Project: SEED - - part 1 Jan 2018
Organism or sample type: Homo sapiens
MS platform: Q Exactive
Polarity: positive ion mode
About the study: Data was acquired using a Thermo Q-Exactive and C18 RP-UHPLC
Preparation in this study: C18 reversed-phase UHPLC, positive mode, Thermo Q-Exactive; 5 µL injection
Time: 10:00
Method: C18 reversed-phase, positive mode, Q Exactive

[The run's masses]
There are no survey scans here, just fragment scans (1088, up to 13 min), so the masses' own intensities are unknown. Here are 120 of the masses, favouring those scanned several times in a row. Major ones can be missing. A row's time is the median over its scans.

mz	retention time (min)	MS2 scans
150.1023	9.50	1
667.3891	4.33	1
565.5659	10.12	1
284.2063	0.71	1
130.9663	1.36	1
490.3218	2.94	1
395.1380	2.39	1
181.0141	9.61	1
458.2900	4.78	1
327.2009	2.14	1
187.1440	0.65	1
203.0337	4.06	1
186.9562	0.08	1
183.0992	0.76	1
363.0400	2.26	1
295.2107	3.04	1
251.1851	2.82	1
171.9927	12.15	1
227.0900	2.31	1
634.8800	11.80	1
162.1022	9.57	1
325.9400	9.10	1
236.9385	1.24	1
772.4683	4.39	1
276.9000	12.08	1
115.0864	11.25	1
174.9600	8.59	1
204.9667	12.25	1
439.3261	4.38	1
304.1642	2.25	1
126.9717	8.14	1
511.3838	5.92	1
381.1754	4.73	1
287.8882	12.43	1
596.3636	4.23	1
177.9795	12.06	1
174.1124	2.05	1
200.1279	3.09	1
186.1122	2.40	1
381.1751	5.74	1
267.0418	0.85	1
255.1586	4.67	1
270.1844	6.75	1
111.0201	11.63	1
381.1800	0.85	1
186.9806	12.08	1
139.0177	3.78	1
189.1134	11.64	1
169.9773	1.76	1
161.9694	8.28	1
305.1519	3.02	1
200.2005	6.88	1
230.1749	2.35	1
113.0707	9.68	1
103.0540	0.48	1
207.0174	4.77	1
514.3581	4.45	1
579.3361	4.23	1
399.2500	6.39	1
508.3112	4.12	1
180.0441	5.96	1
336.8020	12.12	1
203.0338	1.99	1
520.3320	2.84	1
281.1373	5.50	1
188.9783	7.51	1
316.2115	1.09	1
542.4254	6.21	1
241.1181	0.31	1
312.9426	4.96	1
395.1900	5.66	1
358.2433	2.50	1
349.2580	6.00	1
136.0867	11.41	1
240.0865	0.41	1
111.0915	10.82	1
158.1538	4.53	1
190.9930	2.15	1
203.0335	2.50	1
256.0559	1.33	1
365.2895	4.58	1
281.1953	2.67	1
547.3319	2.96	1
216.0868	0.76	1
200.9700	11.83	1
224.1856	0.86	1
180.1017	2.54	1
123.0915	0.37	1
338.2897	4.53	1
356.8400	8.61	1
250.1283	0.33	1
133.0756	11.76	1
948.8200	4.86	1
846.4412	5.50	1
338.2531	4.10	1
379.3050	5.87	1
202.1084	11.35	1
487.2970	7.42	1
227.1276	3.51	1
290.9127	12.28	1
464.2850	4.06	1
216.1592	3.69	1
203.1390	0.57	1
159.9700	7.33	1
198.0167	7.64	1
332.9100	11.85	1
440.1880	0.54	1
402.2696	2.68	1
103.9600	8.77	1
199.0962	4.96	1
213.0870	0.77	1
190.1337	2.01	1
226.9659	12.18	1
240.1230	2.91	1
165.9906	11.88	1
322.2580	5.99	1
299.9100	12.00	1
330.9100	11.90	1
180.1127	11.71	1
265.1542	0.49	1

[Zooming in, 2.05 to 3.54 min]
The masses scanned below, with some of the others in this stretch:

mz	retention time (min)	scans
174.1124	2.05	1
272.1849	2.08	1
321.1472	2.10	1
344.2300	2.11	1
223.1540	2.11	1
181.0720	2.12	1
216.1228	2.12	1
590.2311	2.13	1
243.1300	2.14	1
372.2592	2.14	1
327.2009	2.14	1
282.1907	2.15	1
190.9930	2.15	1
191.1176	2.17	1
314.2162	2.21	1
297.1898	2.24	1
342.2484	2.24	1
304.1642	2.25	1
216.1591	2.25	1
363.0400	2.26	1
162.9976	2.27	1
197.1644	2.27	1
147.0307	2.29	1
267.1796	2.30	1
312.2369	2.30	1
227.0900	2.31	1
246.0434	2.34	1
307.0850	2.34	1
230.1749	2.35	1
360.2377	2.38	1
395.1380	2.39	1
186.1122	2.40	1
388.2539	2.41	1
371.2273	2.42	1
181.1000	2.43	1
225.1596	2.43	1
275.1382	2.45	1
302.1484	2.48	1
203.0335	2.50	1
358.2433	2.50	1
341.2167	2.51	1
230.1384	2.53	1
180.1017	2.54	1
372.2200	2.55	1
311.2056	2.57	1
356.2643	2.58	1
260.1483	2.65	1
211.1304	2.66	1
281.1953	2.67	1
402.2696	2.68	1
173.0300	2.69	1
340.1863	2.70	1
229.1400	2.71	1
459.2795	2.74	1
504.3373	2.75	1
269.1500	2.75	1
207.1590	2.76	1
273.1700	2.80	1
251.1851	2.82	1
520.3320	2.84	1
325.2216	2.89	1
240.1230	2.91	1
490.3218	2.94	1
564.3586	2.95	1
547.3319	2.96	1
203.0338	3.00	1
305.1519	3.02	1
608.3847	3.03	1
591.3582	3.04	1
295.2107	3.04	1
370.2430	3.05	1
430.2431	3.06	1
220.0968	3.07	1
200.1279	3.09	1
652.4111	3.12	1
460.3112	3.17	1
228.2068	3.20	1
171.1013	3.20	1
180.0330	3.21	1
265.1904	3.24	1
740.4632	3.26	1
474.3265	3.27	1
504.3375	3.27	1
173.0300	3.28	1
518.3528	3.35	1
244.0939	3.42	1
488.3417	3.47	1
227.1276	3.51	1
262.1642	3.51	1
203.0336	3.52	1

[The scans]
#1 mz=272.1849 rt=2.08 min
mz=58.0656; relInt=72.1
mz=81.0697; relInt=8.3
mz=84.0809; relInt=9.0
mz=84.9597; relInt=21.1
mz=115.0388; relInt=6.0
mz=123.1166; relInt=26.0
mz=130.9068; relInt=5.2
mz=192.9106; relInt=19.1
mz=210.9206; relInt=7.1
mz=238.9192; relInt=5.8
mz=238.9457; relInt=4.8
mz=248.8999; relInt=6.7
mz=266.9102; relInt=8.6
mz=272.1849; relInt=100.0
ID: C14H26NO4+; most likely C14H25NO4 as [M+H]+. No structure assigned.
Assigned peaks: 272.1849 = precursor; 123.1166 = C9H15+; 115.0388 = C5H7O3+; 84.0809 = C5H10N+; 81.0697 = C6H9+; 58.0656 = C3H8N+

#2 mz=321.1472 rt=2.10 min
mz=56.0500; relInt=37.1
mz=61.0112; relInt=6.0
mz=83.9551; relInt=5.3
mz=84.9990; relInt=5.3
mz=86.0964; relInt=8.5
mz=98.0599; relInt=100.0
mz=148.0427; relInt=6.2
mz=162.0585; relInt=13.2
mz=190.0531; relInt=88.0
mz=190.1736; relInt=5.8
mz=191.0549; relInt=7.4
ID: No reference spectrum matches. Tentative formulas, best first: C13H25N2O5S+ 0.62. Top candidate: [M+H]+ of C13H24N2O5S. Under C13H25N2O5S+: fragments: 190.0531 C7H12NO3S+, 162.0585 C6H12NO2S+, 148.0427 C5H10NO2S+, 98.0599 C5H8NO+, 86.0964 C5H12N+, 61.0112 C2H5S+, 56.0500 C3H6N+.

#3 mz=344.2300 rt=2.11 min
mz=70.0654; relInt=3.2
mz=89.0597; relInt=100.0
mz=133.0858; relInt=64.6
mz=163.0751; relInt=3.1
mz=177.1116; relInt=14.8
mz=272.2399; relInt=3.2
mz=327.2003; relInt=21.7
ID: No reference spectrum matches. No confident formula. Small ions: 133.0858 C6H13O3+, 89.0597 C4H9O2+. Possible markers: 133.0858 (polyethylene glycol unit), 89.0597 (polyethylene glycol unit).

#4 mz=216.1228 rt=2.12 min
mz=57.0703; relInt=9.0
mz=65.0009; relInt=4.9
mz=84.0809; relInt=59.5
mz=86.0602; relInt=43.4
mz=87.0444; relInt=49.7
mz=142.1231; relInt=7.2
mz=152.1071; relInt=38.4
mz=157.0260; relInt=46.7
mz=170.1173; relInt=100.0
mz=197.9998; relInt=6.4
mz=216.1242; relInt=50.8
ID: C10H18NO4+; most likely C10H17NO4 as [M+H]+. No structure assigned.
Assigned peaks: 216.1242 = precursor; 170.1173 = C9H16NO2+; 152.1071 = C9H14NO+; 142.1231 = C8H16NO+; 87.0444 = C4H7O2+; 86.0602 = C4H8NO+; 84.0809 = C5H10N+; 57.0703 = C4H9+

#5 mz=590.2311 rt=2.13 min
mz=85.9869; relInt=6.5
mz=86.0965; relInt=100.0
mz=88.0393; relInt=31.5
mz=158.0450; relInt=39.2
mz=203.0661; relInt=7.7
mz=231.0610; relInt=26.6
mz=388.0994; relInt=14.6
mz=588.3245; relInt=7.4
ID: C23H36N5O13+; most likely C23H35N5O13 as [M+H]+. No structure assigned.
Possible structures for C23H35N5O13 [M+H]+ (probability): 0.19 CCC(C)C(NC(=O)C(CC(=O)O)NC(=O)C(CC(=O)O)NC(=O)C(CC(=O)O)NC(C)=O)C(=O)NC(C)C(=O)O (in silico); 0.81 not listed
Assigned peaks: 388.0994 = C14H18N3O10+; 231.0610 = C8H11N2O6+; 203.0661 = C7H11N2O5+; 158.0450 = C6H8NO4+; 88.0393 = C3H6NO2+; 86.0965 = C5H12N+; 85.9869 = C2NO3+

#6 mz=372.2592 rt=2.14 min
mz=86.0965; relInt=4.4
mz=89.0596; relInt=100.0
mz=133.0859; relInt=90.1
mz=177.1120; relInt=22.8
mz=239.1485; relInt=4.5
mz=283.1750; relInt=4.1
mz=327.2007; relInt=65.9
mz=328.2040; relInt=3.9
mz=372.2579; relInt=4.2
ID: C16H38NO8+; most likely C16H34O8 as [M+NH4]+. No structure assigned.
Possible structures for C16H34O8 [M+NH4]+ (probability): 0.20 CCOCCOCCOCCOCCOCCOCCOCCO; 0.80 not listed
Assigned peaks: 372.2579 = precursor; 327.2007 = C14H31O8+; 283.1750 = C12H27O7+; 239.1485 = C10H23O6+; 177.1120 = C8H17O4+; 133.0859 = C6H13O3+; 89.0596 = C4H9O2+

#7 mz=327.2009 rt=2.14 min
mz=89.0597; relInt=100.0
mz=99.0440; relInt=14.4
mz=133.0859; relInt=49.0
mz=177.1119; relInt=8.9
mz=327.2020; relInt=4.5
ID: The ion is C14H31O8+.
Assigned peaks: 327.2020 = precursor; 177.1119 = C8H17O4+; 133.0859 = C6H13O3+; 99.0440 = C5H7O2+; 89.0597 = C4H9O2+

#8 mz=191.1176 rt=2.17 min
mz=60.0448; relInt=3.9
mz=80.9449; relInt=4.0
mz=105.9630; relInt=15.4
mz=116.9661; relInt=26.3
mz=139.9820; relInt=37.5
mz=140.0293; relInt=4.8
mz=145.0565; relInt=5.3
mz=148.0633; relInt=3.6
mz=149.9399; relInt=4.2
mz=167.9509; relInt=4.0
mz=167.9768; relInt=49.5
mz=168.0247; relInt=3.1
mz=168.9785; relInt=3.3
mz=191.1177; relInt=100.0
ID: Ion formula probably C11H15N2O+. This ion alone may not settle the call. Some main peaks are unassigned, so the spectrum may be mixed.

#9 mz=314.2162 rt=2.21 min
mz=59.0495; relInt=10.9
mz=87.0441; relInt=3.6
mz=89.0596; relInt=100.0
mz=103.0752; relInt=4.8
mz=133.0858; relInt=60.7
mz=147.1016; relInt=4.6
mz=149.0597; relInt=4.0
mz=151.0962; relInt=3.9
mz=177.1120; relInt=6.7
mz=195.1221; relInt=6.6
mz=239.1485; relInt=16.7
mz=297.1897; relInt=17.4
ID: C13H32NO7+; most likely C13H28O7 as [M+NH4]+. No structure assigned. Class: Organooxygen compounds.
Assigned peaks: 297.1897 = C13H29O7+; 239.1485 = C10H23O6+; 195.1221 = C8H19O5+; 149.0597 = C9H9O2+; 147.1016 = C7H15O3+; 133.0858 = C6H13O3+; 103.0752 = C5H11O2+; 89.0596 = C4H9O2+; 59.0495 = C3H7O+

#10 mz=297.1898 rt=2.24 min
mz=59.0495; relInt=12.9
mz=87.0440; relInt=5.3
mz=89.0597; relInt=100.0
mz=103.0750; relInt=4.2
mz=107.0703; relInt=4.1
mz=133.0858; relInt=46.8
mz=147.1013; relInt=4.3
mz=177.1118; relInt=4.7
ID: Appears at about the same time as scan 9, and the two masses fit one molecule, C13H28O7, as [M+NH4]+ there and [M+H]+ here. So this ion is probably C13H29O7+.
Assigned peaks: 177.1118 = C8H17O4+; 147.1013 = C7H15O3+; 133.0858 = C6H13O3+; 107.0703 = C4H11O3+; 103.0750 = C5H11O2+; 89.0597 = C4H9O2+; 87.0440 = C4H7O2+; 59.0495 = C3H7O+

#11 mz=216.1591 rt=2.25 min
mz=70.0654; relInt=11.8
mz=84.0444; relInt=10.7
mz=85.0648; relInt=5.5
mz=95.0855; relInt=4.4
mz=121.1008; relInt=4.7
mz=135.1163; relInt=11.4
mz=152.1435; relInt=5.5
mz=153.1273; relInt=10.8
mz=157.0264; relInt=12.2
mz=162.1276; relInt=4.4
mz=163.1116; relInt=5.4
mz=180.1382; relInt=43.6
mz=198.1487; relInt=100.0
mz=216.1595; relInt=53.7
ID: C11H22NO3+; most likely C11H21NO3 as [M+H]+. No structure assigned.
Assigned peaks: 216.1595 = precursor; 198.1487 = C11H20NO2+; 180.1382 = C11H18NO+; 163.1116 = C11H15O+; 162.1276 = C11H16N+; 153.1273 = C10H17O+; 152.1435 = C10H18N+; 135.1163 = C10H15+; 121.1008 = C9H13+; 95.0855 = C7H11+; 85.0648 = C5H9O+; 84.0444 = C4H6NO+; 70.0654 = C4H8N+

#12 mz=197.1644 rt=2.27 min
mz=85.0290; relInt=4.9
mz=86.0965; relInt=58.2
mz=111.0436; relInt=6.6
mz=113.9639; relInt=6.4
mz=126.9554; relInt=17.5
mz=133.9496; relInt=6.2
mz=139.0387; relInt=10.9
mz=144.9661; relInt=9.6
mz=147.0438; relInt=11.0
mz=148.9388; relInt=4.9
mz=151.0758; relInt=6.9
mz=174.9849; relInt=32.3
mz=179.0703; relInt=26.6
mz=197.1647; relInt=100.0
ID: Ion formula probably C11H21N2O+. This ion alone may not settle the call.

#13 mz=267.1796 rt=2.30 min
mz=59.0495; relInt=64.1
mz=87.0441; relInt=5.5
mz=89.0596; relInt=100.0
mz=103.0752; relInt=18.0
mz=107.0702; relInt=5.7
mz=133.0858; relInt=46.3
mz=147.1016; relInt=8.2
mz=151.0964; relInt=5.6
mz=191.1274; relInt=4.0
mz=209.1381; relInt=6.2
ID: C12H27O6+; most likely C12H26O6 as [M+H]+. No structure assigned. Class: Organooxygen compounds.
Possible structures for C12H26O6 [M+H]+ (probability): 0.08 CC(O)COCCOCCOCCOCC(C)O; 0.05 CC(CO)OCCOCCOCCOC(C)CO; 0.05 OCCCOCCOCCOCCOCCCO; 0.04 CC(CO)OCC(C)OCCOCCOCCO (in silico); 0.03 CC(O)COC(C)COCCOCCOCCO (in silico); 0.75 not listed
Assigned peaks: 209.1381 = C9H21O5+; 151.0964 = C6H15O4+; 147.1016 = C7H15O3+; 133.0858 = C6H13O3+; 107.0702 = C4H11O3+; 103.0752 = C5H11O2+; 89.0596 = C4H9O2+; 87.0441 = C4H7O2+; 59.0495 = C3H7O+

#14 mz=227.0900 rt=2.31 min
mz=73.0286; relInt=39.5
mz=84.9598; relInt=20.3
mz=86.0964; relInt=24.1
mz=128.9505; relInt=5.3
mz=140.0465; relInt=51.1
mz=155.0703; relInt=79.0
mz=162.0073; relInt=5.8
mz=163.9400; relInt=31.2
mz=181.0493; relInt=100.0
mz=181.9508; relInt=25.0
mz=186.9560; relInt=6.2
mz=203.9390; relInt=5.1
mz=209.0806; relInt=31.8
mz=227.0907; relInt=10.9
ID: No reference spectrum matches. No confident formula. Neutral losses: H2O to 209.0806, C2H6O to 181.0493. Small ions: 155.0703 C8H11O3+, 73.0286 C3H5O2+.

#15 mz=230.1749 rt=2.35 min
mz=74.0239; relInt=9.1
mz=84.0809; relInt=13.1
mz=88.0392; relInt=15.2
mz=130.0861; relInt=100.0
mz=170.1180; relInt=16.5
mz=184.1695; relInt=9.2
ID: C12H24NO3+; most likely C12H23NO3 as [M+H]+. No structure assigned.
Assigned peaks: 184.1695 = C11H22NO+; 170.1180 = C9H16NO2+; 130.0861 = C6H12NO2+; 88.0392 = C3H6NO2+; 84.0809 = C5H10N+; 74.0239 = C2H4NO2+

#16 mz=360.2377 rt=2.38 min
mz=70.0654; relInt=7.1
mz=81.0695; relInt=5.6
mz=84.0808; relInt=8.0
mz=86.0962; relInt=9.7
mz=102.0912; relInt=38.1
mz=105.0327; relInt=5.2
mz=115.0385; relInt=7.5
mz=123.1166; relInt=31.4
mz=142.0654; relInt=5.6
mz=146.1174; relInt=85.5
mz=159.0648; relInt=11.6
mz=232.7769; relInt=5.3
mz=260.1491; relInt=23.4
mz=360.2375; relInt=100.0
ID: The ion is C18H34NO6+.
Assigned peaks: 360.2375 = precursor; 260.1491 = C12H22NO5+; 159.0648 = C7H11O4+; 146.1174 = C7H16NO2+; 142.0654 = C10H8N+; 123.1166 = C9H15+; 115.0385 = C5H7O3+; 105.0327 = C7H5O+; 102.0912 = C5H12NO+; 86.0962 = C5H12N+; 84.0808 = C5H10N+; 81.0695 = C6H9+; 70.0654 = C4H8N+

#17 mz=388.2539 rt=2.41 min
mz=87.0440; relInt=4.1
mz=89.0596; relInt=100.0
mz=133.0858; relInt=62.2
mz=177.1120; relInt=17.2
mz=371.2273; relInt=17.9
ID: C16H34O9, seen as [M+NH4]+; assigned to Octaethylene glycol, OCCOCCOCCOCCOCCOCCOCCOCCO. Class: Organooxygen compounds.
Possible structures for C16H34O9 [M+NH4]+ (probability): 0.90 Octaethylene glycol, OCCOCCOCCOCCOCCOCCOCCOCCO; 0.10 not listed
Assigned peaks: 371.2273 = C16H35O9+; 177.1120 = C8H17O4+ from *CCOCCOCCOCCO; 133.0858 = C6H13O3+ from *CCOCCOCCO; 89.0596 = C4H9O2+ from *CCOCCO; 87.0440 = C4H7O2+

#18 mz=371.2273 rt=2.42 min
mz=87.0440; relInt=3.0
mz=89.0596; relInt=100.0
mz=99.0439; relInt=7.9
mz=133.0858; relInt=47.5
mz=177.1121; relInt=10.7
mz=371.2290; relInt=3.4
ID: Elutes with scan 17, and the two masses fit one molecule, C16H34O9, as [M+NH4]+ there and [M+H]+ here. The ion is then C16H35O9+.
Assigned peaks: 371.2290 = precursor; 177.1121 = C8H17O4+; 133.0858 = C6H13O3+; 99.0439 = C5H7O2+; 89.0596 = C4H9O2+

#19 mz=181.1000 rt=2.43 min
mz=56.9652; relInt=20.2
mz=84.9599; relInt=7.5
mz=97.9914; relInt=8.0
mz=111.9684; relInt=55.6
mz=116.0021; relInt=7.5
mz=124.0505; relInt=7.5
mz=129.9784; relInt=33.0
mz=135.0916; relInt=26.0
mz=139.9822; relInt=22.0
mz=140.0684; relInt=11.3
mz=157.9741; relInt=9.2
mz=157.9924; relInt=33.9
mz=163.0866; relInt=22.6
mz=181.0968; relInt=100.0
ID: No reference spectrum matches. No confident formula.

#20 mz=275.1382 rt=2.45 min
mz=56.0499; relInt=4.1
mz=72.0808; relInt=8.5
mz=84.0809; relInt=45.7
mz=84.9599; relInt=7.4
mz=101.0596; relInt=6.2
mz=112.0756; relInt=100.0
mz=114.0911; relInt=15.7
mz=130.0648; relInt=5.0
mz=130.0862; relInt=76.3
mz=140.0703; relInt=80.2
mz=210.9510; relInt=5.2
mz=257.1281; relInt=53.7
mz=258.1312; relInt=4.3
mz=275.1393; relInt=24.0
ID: C15H19N2O3+; most likely C15H18N2O3 as [M+H]+. No structure assigned.
Possible structures for C15H18N2O3 [M+H]+ (probability): 0.10 O=C(O)CCCCNCC(=O)c1c[nH]c2ccccc12 (in silico); 0.90 not listed
Assigned peaks: 275.1393 = precursor; 257.1281 = C15H17N2O2+; 140.0703 = C7H10NO2+; 130.0862 = C6H12NO2+; 130.0648 = C9H8N+; 114.0911 = C6H12NO+; 112.0756 = C6H10NO+; 101.0596 = C5H9O2+; 84.0809 = C5H10N+; 72.0808 = C4H10N+; 56.0499 = C3H6N+

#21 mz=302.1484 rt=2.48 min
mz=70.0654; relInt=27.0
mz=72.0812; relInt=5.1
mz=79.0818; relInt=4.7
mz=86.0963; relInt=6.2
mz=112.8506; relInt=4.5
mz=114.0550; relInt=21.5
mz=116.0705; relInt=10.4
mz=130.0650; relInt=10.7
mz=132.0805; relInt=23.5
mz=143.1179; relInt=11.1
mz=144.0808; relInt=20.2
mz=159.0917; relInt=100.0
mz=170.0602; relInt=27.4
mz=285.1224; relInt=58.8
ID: trp-pro, NC(Cc1c[nH]c2ccccc12)C(=O)N1CCCC1C(=O)O or a close isomer (C16H19N3O3, [M+H]+). Class: Carboxylic acids and derivatives.
Assigned peaks: 285.1224 = C16H17N2O3+; 170.0602 = C11H8NO+; 159.0917 = C10H11N2+; 144.0808 = C10H10N+; 143.1179 = C7H15N2O+; 132.0805 = C9H10N+; 130.0650 = C9H8N+; 116.0705 = C5H10NO2+; 114.0550 = C5H8NO2+; 86.0963 = C5H12N+; 72.0812 = C4H10N+; 70.0654 = C4H8N+

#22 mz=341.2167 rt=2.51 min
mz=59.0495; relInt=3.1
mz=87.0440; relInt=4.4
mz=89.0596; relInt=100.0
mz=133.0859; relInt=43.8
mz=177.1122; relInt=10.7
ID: C15H33O8+; most likely C15H32O8 as [M+H]+. No structure assigned.
Possible structures for C15H32O8 [M+H]+ (probability): 0.26 CC(O)COCCOCCOCCOCCOCCOCCO; 0.21 COCCOCCOCCOCCOCCOCCOCCO; 0.10 OCCCOCCOCCOCCOCCOCCOCCO; 0.08 CC(CO)OCCOCCOCCOCCOCCOCCO (in silico); 0.35 not listed
Assigned peaks: 177.1122 = C8H17O4+; 133.0859 = C6H13O3+; 89.0596 = C4H9O2+; 87.0440 = C4H7O2+

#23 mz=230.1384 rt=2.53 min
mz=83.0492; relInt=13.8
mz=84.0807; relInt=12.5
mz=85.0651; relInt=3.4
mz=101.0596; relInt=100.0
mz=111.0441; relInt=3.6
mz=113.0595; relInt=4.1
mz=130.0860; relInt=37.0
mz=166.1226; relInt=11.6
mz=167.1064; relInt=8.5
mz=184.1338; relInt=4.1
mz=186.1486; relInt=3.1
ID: C11H20NO4+; most likely C11H19NO4 as [M+H]+. No structure assigned.
Assigned peaks: 184.1338 = C10H18NO2+; 167.1064 = C10H15O2+; 166.1226 = C10H16NO+; 130.0860 = C6H12NO2+; 113.0595 = C6H9O2+; 101.0596 = C5H9O2+; 84.0807 = C5H10N+; 83.0492 = C5H7O+

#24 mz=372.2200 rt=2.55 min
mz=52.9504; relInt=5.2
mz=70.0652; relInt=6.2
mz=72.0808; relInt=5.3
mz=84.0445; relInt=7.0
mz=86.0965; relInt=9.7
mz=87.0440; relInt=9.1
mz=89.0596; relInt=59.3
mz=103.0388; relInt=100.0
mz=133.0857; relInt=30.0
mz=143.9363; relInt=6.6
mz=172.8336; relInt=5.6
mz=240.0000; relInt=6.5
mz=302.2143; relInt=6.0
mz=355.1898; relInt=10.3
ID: Level 4: C19H34NO4S+.
Assigned peaks: 302.2143 = C16H32NO2S+; 103.0388 = C4H7O3+; 87.0440 = C4H7O2+; 86.0965 = C5H12N+; 84.0445 = C4H6NO+; 72.0808 = C4H10N+; 70.0652 = C4H8N+

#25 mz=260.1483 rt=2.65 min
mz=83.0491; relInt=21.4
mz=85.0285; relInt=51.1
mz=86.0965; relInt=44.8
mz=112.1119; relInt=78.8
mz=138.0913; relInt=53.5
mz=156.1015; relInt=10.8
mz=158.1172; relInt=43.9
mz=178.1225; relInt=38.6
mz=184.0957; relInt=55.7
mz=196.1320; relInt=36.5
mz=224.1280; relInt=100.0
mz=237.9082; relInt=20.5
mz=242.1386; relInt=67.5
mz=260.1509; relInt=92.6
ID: C12H22NO5+; most likely C12H21NO5 as [M+H]+. No structure assigned. Class: Carboxylic acids and derivatives.
Assigned peaks: 260.1509 = precursor; 242.1386 = C12H20NO4+; 224.1280 = C12H18NO3+; 184.0957 = C9H14NO3+; 178.1225 = C11H16NO+; 158.1172 = C8H16NO2+; 156.1015 = C8H14NO2+; 138.0913 = C8H12NO+; 112.1119 = C7H14N+; 86.0965 = C5H12N+; 85.0285 = C4H5O2+; 83.0491 = C5H7O+

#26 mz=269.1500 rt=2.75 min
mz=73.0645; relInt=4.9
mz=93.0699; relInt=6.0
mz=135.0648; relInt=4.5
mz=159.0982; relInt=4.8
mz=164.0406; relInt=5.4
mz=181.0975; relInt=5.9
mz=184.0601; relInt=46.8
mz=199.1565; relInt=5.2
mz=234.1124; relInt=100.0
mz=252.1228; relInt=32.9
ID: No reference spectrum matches. Tentative formulas, best first: C13H21N2O4+ 0.87. Top candidate: [M+H]+ of C13H20N2O4. Under C13H21N2O4+: assigned ions: 252.1228 C13H18NO4+, 234.1124 C13H16NO3+, 184.0601 C8H10NO4+, 181.0975 C9H13N2O2+, 135.0648 C5H11O4+, 93.0699 C7H9+, 73.0645 C4H9O+. Neutral losses: NH3 to 252.1228, H2O + NH3 to 234.1124.

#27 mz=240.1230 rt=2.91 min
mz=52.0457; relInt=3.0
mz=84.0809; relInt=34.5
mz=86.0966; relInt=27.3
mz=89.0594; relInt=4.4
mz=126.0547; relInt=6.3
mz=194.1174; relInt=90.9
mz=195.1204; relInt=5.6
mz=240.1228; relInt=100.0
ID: C12H18NO4+; most likely C12H17NO4 as [M+H]+. No structure assigned.
Assigned peaks: 240.1228 = precursor; 194.1174 = C11H16NO2+; 126.0547 = C6H8NO2+; 89.0594 = C4H9O2+; 86.0966 = C5H12N+; 84.0809 = C5H10N+

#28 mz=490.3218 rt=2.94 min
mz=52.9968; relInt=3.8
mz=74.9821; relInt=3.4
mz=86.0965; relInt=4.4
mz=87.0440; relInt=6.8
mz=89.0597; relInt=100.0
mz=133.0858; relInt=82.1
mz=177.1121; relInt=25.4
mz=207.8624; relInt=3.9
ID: C21H48NO11+; most likely C21H44O11 as [M+NH4]+. No structure assigned.
Assigned peaks: 177.1121 = C8H17O4+; 133.0858 = C6H13O3+; 89.0597 = C4H9O2+; 87.0440 = C4H7O2+

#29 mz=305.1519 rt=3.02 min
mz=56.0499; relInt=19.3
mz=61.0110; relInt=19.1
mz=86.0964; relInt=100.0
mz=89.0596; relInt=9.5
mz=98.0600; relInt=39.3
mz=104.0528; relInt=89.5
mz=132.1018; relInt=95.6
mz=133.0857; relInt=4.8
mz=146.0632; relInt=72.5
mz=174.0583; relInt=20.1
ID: [M+H]+ of C13H24N2O4S; a weak lead is N-acetyl-methionyl-leucine, CSCCC(NC(C)=O)C(=O)NC(CC(C)C)C(=O)O or something close to it.
Possible structures for C13H24N2O4S [M+H]+ (probability): 0.42 N-acetyl-methionyl-leucine, CSCCC(NC(C)=O)C(=O)NC(CC(C)C)C(=O)O; 0.10 N-acetyl-methionyl-isoleucine, CCC(C)C(NC(=O)C(CCSC)NC(C)=O)C(=O)O; 0.48 not listed
Assigned peaks: 174.0583 = C7H12NO2S+; 146.0632 = C6H12NOS+; 133.0857 = C6H13O3+; 132.1018 = C6H14NO2+; 104.0528 = C4H10NS+; 98.0600 = C5H8NO+; 89.0596 = C4H9O2+; 86.0964 = C5H12N+; 61.0110 = C2H5S+; 56.0499 = C3H6N+

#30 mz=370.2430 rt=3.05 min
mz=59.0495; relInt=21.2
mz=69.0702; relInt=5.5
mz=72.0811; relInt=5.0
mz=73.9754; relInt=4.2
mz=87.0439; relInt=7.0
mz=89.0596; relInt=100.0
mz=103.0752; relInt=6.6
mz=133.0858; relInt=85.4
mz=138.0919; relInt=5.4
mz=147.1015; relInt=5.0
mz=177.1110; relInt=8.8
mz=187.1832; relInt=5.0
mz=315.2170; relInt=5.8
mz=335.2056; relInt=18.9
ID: C16H36NO8+; most likely C16H32O8 as [M+NH4]+. No structure assigned. Class: Organooxygen compounds.
Possible structures for C16H32O8 [M+NH4]+ (probability): 0.12 1,4,7,10,13,16,19,22-octaoxacyclotetracosane, C1COCCOCCOCCOCCOCCOCCOCCO1; 0.06 OC1CCOCCOCCOCCOCCOCCOCCOC1 (in silico); 0.06 9,19-dimethyl-1,4,7,11,14,17-hexaoxacycloicosane-9,19-diol, CC1(O)COCCOCCOCC(C)(O)COCCOCCOC1; 0.76 not listed
Assigned peaks: 335.2056 = C16H31O7+; 147.1015 = C7H15O3+; 133.0858 = C6H13O3+; 103.0752 = C5H11O2+; 89.0596 = C4H9O2+; 87.0439 = C4H7O2+; 69.0702 = C5H9+; 59.0495 = C3H7O+

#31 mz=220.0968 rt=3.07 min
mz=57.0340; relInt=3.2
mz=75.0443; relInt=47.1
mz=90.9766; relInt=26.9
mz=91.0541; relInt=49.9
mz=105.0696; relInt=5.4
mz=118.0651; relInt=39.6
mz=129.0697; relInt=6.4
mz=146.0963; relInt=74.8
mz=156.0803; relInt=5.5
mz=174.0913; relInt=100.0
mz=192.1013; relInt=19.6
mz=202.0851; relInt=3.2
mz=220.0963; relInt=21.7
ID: The ion is C12H14NO3+.
Assigned peaks: 220.0963 = precursor; 192.1013 = C11H14NO2+; 174.0913 = C11H12NO+; 156.0803 = C11H10N+; 146.0963 = C10H12N+; 129.0697 = C10H9+; 118.0651 = C8H8N+; 105.0696 = C8H9+; 91.0541 = C7H7+; 75.0443 = C3H7O2+

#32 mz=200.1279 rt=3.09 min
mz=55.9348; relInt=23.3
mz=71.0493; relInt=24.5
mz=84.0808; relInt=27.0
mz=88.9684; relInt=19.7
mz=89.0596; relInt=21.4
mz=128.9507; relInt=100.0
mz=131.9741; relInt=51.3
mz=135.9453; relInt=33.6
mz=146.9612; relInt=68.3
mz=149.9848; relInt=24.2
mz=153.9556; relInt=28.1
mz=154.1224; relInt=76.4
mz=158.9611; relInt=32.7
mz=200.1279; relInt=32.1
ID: The ion is C10H18NO3+. Some main peaks are unassigned, so the spectrum may be mixed.

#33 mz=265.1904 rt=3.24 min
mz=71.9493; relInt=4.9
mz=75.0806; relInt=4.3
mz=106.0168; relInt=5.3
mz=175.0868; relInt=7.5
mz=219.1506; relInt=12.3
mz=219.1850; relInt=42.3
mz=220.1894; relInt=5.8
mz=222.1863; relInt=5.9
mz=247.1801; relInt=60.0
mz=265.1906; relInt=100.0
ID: The ion is C15H25N2O2+.
Assigned peaks: 265.1906 = precursor; 247.1801 = C15H23N2O+; 219.1850 = C14H23N2+; 75.0806 = C4H11O+

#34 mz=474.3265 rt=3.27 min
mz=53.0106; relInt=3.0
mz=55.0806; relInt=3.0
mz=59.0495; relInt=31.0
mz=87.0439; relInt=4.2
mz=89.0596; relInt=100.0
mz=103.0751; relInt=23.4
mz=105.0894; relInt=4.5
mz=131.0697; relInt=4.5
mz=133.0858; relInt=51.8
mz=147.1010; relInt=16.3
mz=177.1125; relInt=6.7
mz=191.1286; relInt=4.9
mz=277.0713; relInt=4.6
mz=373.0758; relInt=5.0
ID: C21H48NO10+; most likely C21H44O10 as [M+NH4]+. No structure assigned. Class: Organooxygen compounds.
Possible structures for C21H44O10 [M+NH4]+ (probability): 0.12 CCOCCOCCOCCOCCOCCOCCOCCOCCOCCOC; 0.88 not listed
Assigned peaks: 191.1286 = C9H19O4+; 177.1125 = C8H17O4+; 147.1010 = C7H15O3+; 133.0858 = C6H13O3+; 131.0697 = C6H11O3+; 103.0751 = C5H11O2+; 89.0596 = C4H9O2+; 87.0439 = C4H7O2+; 59.0495 = C3H7O+

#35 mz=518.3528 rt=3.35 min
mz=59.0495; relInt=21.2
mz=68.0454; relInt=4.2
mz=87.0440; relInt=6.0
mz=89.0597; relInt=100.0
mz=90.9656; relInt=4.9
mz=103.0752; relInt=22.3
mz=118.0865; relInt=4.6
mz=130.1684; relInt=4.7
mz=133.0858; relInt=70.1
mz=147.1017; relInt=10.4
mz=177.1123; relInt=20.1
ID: C23H52NO11+; most likely C23H48O11 as [M+NH4]+. No structure assigned.
Assigned peaks: 177.1123 = C8H17O4+; 147.1017 = C7H15O3+; 133.0858 = C6H13O3+; 103.0752 = C5H11O2+; 89.0597 = C4H9O2+; 87.0440 = C4H7O2+; 59.0495 = C3H7O+

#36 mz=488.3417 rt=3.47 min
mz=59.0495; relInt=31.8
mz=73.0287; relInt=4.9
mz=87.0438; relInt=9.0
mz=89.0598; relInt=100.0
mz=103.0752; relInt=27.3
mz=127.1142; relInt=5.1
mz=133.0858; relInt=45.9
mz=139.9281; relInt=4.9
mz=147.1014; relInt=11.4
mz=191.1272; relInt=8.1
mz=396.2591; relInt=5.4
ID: C22H50NO10+; most likely C22H46O10 as [M+NH4]+. No structure assigned. Class: Organooxygen compounds.
Possible structures for C22H46O10 [M+NH4]+ (probability): 0.28 CCCOCCOCCOCCOCCOCCOCCOCCOCCOCCOC; 0.11 COCCOCCOCCOCCOCCOCCOCCOCCOCCOC(C)C; 0.61 not listed
Assigned peaks: 191.1272 = C9H19O4+; 147.1014 = C7H15O3+; 133.0858 = C6H13O3+; 103.0752 = C5H11O2+; 89.0598 = C4H9O2+; 87.0438 = C4H7O2+; 73.0287 = C3H5O2+; 59.0495 = C3H7O+

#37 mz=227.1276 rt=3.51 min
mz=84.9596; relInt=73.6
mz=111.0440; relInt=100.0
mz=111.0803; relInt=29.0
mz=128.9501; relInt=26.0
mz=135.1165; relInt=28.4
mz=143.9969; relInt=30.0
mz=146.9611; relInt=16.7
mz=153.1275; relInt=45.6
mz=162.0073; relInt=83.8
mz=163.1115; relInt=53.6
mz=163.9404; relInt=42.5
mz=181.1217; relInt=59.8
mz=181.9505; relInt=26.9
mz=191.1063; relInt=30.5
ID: The ion is C12H19O4+. This ion alone may not settle the call.
Assigned peaks: 191.1063 = C12H15O2+; 181.1217 = C11H17O2+; 163.1115 = C11H15O+; 153.1275 = C10H17O+; 135.1165 = C10H15+; 111.0803 = C7H11O+; 111.0440 = C6H7O2+

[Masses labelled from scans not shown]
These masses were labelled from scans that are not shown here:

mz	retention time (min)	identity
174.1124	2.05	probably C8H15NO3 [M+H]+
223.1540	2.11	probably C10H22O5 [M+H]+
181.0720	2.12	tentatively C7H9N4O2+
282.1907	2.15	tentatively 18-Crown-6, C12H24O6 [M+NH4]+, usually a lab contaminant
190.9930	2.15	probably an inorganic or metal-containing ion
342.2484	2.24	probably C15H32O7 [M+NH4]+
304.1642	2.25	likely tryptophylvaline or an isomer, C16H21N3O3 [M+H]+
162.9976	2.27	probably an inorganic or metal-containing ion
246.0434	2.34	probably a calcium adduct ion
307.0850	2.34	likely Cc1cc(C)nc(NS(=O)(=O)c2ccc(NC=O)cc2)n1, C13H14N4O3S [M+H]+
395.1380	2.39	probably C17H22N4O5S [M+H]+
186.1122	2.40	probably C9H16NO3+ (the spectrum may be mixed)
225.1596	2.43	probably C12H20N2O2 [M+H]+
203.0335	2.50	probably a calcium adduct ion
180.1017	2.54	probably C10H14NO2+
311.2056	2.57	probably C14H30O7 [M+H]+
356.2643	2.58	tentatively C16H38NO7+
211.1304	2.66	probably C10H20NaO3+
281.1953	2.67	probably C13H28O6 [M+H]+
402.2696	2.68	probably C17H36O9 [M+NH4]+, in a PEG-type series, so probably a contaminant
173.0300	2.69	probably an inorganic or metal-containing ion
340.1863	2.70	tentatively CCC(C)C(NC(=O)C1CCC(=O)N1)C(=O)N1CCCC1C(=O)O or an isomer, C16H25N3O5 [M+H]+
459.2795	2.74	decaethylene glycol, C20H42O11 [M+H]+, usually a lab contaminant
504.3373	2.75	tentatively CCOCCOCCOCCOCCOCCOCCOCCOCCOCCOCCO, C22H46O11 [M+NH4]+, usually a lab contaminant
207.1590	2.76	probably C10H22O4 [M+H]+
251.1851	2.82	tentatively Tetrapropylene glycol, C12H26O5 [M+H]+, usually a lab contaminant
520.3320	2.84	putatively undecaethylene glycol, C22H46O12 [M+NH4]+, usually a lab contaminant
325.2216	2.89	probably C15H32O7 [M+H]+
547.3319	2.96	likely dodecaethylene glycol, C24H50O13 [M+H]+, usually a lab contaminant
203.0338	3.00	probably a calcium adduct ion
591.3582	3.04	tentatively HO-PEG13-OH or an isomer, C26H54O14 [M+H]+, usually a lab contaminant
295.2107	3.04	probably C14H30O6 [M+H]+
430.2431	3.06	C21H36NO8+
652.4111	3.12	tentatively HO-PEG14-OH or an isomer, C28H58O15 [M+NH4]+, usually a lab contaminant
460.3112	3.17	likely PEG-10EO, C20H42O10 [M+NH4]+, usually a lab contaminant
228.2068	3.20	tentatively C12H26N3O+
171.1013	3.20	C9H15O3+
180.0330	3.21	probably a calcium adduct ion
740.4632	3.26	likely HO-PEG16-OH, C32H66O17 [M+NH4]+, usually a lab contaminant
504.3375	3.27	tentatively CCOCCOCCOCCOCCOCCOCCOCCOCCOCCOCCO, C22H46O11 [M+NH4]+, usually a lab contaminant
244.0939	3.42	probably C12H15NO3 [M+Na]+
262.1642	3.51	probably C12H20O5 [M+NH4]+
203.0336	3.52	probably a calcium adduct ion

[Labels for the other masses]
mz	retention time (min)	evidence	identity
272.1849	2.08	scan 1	probably C14H25NO4 [M+H]+
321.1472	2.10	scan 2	unknown
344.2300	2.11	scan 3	unknown
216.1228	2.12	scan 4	probably C10H17NO4 [M+H]+
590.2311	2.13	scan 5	probably C23H35N5O13 [M+H]+
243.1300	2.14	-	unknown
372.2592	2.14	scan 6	probably C16H34O8 [M+NH4]+
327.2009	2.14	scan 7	C14H31O8+
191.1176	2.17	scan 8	tentatively C11H15N2O+ (the spectrum may be mixed)
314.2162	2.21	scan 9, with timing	probably [M+NH4]+ of the molecule that gives 297.1898 (C13H28O7)
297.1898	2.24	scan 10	probably C13H28O7 [M+H]+
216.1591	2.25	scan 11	probably C11H21NO3 [M+H]+
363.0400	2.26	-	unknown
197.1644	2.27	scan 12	tentatively C11H21N2O+
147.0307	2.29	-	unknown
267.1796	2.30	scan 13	probably C12H26O6 [M+H]+
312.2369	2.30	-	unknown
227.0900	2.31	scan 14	unknown
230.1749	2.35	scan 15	probably C12H23NO3 [M+H]+
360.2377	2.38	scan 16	C18H34NO6+
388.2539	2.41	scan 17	Octaethylene glycol, C16H34O9 [M+NH4]+, usually a lab contaminant
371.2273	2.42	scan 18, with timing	probably [M+H]+ of the molecule that gives 388.2539 (Octaethylene glycol), usually a lab contaminant
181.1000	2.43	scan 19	unknown
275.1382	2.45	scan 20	probably C15H18N2O3 [M+H]+
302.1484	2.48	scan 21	trp-pro or an isomer, C16H19N3O3 [M+H]+
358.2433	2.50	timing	probably [M+NH4]+ of the molecule that gives 341.2167 (C15H32O8)
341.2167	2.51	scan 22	probably C15H32O8 [M+H]+
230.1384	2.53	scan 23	probably C11H19NO4 [M+H]+
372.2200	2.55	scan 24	C19H34NO4S+
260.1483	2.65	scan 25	probably C12H21NO5 [M+H]+
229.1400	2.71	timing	probably [M+Na]+ of the molecule that gives 207.1590 (C10H22O4)
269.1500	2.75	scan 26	unknown
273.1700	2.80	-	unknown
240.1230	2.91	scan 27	probably C12H17NO4 [M+H]+
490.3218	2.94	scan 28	probably C21H44O11 [M+NH4]+, in a PEG-type series, so probably a contaminant
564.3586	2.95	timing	probably [M+NH4]+ of the molecule that gives 547.3319 (likely dodecaethylene glycol), usually a lab contaminant
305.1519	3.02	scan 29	tentatively N-acetyl-methionyl-leucine or an isomer, C13H24N2O4S [M+H]+
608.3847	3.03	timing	probably [M+NH4]+ of the molecule that gives 591.3582 (tentatively HO-PEG13-OH or an isomer), usually a lab contaminant
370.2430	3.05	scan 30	probably C16H32O8 [M+NH4]+
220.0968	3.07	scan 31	C12H14NO3+
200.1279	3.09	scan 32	probably C10H18NO3+ (the spectrum may be mixed)
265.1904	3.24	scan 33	C15H25N2O2+
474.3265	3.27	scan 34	probably C21H44O10 [M+NH4]+, in a PEG-type series, so probably a contaminant
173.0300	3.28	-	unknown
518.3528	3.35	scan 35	probably C23H48O11 [M+NH4]+, in a PEG-type series, so probably a contaminant
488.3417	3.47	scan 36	probably C22H46O10 [M+NH4]+
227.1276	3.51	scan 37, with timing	probably [M+H-H2O]+ of the molecule that gives 262.1642 (C12H20O5)

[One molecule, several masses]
- At 2.24 min, 2 masses probably come from one molecule, C13H28O7: 297.1898 [M+H]+ and 314.2162 [M+NH4]+.
- At 2.41 min, 2 masses probably come from one molecule, Octaethylene glycol (C16H34O9), usually a lab contaminant: 388.2539 [M+NH4]+ and 371.2273 [M+H]+.
- At 2.51 min, 2 masses probably come from one molecule, C15H32O8: 341.2167 [M+H]+ and 358.2433 [M+NH4]+.
- At 2.76 min, 2 masses probably come from one molecule, C10H22O4: 207.1590 [M+H]+ and 229.1400 [M+Na]+.
- At 2.96 min, 2 masses probably come from one molecule, likely dodecaethylene glycol (C24H50O13), usually a lab contaminant: 547.3319 [M+H]+ and 564.3586 [M+NH4]+.
- At 3.04 min, 2 masses probably come from one molecule, tentatively HO-PEG13-OH or an isomer (C26H54O14), usually a lab contaminant: 591.3582 [M+H]+ and 608.3847 [M+NH4]+.
- At 3.51 min, 2 masses probably come from one molecule, C12H20O5: 262.1642 [M+NH4]+ and 227.1276 [M+H-H2O]+.